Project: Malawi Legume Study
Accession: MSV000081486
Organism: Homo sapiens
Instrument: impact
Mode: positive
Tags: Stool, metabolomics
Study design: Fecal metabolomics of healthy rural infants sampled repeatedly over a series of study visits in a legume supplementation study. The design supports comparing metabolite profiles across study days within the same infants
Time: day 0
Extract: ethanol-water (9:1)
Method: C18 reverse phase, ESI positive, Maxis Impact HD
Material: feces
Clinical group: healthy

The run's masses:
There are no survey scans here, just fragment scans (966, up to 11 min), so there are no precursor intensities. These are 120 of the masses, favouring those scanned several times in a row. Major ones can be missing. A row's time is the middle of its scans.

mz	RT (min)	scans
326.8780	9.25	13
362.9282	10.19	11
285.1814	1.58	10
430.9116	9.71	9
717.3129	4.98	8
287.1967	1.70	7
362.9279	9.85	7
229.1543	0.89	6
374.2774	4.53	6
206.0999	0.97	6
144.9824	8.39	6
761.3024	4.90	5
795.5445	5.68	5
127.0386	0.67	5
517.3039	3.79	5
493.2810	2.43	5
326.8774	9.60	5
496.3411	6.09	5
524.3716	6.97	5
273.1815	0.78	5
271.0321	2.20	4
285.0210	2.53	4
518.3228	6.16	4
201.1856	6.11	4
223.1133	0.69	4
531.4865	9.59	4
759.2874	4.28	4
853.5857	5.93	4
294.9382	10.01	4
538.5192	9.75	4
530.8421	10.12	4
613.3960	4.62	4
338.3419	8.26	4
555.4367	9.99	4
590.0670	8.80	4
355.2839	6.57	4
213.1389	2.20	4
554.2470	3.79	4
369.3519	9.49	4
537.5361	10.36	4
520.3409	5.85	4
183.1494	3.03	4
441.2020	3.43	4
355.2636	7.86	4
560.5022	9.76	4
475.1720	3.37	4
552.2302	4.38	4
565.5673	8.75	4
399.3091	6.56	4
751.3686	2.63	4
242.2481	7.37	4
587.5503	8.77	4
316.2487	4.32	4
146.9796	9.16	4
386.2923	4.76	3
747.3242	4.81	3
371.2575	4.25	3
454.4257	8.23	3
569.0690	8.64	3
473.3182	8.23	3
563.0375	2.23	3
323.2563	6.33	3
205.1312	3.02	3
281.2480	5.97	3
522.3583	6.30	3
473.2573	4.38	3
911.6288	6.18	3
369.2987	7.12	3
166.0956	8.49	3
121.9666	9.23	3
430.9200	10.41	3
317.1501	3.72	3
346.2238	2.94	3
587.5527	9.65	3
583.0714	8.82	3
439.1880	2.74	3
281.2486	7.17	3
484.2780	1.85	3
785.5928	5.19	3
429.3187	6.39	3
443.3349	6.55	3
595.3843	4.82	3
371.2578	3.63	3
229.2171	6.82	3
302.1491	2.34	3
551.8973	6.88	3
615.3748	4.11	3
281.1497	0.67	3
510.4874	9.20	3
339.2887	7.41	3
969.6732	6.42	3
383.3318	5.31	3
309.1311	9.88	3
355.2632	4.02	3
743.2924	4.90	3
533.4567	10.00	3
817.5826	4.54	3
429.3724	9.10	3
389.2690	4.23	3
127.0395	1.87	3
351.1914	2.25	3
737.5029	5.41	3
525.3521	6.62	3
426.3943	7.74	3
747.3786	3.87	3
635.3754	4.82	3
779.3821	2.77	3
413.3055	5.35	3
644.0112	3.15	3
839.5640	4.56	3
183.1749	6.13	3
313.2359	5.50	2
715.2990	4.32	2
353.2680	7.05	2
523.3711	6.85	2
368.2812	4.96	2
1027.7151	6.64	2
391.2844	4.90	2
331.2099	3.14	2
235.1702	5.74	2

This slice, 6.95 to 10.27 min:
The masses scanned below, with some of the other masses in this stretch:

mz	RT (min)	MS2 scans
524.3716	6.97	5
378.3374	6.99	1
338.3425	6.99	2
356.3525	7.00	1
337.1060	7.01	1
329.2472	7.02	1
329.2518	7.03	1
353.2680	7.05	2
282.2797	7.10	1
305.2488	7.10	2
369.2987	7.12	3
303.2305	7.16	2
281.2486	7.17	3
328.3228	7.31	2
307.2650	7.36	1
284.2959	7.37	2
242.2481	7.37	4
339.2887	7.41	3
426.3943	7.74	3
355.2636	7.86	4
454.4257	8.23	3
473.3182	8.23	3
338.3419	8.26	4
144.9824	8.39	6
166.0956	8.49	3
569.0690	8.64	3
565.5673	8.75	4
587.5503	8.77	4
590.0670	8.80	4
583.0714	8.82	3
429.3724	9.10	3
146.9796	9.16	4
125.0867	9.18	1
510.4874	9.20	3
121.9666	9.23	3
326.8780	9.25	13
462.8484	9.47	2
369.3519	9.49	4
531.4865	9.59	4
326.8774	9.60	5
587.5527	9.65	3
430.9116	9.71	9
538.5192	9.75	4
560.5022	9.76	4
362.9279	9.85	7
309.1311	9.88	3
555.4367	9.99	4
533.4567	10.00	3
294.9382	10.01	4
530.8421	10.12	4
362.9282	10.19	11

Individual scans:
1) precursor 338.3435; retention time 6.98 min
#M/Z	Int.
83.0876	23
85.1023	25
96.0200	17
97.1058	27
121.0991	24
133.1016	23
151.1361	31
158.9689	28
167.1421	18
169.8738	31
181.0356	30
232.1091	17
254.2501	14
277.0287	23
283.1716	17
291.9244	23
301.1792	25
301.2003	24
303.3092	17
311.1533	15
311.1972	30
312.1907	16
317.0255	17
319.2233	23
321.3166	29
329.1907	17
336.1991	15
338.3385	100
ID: Ion formula probably C22H44NO+. A better scan would help confirm this.

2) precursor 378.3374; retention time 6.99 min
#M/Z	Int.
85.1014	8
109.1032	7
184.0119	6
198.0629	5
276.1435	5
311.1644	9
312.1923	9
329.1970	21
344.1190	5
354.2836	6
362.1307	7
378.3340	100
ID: The ion is C22H45NNaO2+. This ion alone may not settle the call.

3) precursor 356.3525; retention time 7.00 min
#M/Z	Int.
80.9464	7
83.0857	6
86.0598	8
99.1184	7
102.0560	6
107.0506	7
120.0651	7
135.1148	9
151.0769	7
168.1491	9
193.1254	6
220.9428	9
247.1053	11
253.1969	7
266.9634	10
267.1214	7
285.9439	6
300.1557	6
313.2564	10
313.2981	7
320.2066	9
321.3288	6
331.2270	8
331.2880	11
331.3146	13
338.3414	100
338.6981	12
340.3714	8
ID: Ion C22H46NO2+, likely [M+H]+ of C22H45NO2; structure open.
Peak assignments: m/z 338.3414 C22H44NO+ loss of H2O; m/z 102.0560 C4H8NO2+; m/z 86.0598 C4H8NO+; m/z 83.0857 C6H11+

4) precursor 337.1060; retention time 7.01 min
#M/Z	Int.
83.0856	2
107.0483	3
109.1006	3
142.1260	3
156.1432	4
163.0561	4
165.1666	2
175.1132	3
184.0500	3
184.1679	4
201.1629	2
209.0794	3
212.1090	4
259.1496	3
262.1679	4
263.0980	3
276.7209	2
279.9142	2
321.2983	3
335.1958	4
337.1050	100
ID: Ion formula probably C18H18NaO5+. A better scan would help confirm this.

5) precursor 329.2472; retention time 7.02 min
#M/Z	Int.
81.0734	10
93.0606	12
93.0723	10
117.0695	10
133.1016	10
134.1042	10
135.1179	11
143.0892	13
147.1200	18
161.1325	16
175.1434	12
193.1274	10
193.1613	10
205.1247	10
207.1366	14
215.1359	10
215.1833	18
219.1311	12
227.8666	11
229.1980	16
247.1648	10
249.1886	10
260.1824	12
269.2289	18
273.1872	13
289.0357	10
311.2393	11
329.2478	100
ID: The ion is C22H33O2+.

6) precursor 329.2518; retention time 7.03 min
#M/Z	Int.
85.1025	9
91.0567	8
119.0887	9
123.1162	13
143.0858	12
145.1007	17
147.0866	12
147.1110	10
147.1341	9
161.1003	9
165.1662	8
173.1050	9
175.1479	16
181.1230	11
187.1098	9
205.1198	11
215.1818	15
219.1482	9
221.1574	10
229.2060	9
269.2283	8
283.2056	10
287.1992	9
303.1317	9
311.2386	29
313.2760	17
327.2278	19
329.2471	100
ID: Low-mass fragments fit 85.1025 C6H13+. No formula scored well. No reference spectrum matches.

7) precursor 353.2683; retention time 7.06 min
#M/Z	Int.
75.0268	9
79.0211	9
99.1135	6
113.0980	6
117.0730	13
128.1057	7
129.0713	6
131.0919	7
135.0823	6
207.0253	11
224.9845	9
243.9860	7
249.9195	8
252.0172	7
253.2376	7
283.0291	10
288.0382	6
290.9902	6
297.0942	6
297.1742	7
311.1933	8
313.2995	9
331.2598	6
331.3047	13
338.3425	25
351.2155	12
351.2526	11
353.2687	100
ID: Ion formula probably C21H37O4+. A better scan would help confirm this.

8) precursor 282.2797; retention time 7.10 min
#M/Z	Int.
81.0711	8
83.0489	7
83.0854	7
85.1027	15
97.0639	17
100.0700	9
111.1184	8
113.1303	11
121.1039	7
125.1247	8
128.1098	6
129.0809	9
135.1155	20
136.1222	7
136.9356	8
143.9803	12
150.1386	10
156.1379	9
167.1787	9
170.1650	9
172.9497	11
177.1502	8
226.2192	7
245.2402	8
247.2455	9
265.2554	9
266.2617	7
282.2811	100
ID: The ion is C18H36NO+. A better scan would help confirm this.

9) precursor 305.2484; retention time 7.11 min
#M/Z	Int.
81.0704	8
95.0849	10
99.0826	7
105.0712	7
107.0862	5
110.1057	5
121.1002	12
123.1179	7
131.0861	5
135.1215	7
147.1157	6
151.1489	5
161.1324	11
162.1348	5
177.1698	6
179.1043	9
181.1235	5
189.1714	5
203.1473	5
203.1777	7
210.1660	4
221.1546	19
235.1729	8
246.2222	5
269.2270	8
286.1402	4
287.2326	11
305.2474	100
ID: The ion is C20H33O2+.

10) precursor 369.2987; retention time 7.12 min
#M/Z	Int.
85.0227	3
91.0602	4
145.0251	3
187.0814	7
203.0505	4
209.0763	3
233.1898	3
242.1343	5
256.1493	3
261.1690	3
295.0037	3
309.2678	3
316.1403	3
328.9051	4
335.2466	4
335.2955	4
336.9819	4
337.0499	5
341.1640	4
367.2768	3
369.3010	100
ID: Ion formula probably C22H41O4+. A better scan would help confirm this.

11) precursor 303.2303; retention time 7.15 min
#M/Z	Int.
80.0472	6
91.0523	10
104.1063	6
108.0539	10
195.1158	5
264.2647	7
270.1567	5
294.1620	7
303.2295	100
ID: Ion formula probably C20H31O2+. A better scan would help confirm this.

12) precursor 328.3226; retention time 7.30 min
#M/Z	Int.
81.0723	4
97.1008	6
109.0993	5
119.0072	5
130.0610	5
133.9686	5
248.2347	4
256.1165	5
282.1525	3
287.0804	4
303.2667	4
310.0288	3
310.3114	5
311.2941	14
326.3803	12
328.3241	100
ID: [M+H]+ of C20H41NO2; probably NAE 18:0, CCCCCCCCCCCCCCCCCC(=O)NCCO or a near isomer.

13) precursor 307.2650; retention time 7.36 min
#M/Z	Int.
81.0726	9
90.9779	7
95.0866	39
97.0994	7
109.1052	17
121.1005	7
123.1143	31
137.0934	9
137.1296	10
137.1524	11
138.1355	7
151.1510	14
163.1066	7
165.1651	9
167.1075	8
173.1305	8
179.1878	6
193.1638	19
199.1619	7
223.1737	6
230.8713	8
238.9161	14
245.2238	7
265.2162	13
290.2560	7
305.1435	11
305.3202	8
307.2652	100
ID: A weak lead: FA 20:3, C20H34O2, [M+H]+.

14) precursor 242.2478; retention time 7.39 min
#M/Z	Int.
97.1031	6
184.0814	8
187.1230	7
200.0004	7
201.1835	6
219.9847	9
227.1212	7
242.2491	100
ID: Ion formula probably C15H32NO+. A better scan would help confirm this.

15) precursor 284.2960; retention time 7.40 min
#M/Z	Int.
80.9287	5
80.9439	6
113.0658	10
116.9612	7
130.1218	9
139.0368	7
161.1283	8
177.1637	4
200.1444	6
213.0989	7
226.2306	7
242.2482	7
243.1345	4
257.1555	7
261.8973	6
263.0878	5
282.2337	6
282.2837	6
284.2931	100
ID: Ion formula probably C18H38NO+. A better scan would help confirm this.

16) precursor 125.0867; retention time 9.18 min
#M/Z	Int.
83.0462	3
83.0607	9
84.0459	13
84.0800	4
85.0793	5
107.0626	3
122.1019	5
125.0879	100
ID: No formula scored well. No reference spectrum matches.

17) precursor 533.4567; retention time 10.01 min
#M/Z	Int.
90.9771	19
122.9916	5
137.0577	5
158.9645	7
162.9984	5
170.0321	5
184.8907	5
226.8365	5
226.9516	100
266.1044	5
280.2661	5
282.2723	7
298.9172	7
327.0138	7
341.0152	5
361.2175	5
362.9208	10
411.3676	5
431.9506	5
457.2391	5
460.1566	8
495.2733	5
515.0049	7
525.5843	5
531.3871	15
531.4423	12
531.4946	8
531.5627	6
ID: The ion is C32H62NaO4+. This ion alone may not settle the call. Much of the strong signal is not assigned to this ion.

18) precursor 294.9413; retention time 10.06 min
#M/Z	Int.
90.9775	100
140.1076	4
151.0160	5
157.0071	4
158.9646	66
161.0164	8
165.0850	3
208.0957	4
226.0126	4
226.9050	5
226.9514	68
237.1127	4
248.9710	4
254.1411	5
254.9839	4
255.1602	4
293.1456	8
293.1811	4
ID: Reads as salt cluster ion.

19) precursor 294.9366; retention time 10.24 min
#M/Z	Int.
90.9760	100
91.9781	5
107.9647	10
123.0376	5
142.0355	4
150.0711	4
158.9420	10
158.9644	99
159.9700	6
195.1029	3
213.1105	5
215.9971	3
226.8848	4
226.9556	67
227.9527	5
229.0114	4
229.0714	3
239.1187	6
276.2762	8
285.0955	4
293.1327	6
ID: Reads as salt cluster ion.

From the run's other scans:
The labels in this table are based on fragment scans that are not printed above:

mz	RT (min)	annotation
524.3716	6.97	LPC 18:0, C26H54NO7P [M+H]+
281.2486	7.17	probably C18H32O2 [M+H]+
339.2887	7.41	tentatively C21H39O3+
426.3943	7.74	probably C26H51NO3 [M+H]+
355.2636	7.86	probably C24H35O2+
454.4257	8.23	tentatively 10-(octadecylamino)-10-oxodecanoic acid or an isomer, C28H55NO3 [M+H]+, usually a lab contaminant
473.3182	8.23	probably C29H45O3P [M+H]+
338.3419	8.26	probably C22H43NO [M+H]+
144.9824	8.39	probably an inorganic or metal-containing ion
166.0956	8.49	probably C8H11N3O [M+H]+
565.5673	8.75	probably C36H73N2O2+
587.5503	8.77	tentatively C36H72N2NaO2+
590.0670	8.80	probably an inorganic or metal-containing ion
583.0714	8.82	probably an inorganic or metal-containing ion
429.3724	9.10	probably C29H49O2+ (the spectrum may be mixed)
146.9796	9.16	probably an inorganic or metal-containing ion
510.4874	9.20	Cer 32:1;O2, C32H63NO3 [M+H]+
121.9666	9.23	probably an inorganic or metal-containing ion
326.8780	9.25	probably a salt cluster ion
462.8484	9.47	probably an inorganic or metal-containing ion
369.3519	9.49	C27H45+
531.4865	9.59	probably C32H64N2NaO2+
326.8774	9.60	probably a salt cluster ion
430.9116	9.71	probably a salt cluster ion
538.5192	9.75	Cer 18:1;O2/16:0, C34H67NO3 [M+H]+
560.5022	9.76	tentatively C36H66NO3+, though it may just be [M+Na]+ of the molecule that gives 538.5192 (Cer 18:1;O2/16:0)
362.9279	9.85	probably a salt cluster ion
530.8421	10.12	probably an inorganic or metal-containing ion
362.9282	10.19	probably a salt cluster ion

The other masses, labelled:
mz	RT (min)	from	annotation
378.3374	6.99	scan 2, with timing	probably [M+Na]+ of the molecule that gives 356.3525 (C22H45NO2)
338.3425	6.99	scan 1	tentatively C22H44NO+
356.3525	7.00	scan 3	probably C22H45NO2 [M+H]+
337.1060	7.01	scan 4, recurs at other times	tentatively C18H18NaO5+ (perhaps background, or a peak's tail)
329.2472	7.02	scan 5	probably C22H33O2+
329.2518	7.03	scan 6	unknown
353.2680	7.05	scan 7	tentatively C21H37O4+
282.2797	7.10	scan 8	probably C18H36NO+
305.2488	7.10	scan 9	probably C20H33O2+
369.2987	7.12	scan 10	tentatively C22H41O4+
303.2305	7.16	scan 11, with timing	tentatively C20H31O2+, though it may just be [M+Na]+ of the molecule that gives 281.2486 (C18H32O2)
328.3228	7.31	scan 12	likely NAE 18:0 or an isomer, C20H41NO2 [M+H]+
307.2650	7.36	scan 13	tentatively FA 20:3, C20H34O2 [M+H]+
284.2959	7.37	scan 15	tentatively C18H38NO+
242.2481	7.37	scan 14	tentatively C15H32NO+
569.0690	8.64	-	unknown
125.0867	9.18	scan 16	unknown
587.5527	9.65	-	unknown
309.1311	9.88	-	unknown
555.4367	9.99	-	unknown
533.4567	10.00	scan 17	probably C32H62NaO4+ (the spectrum may be mixed)
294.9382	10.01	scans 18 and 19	probably a salt cluster ion

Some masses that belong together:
- At 7.00 min, 2 masses probably come from one molecule, C22H45NO2: 356.3525 [M+H]+ and 378.3374 [M+Na]+.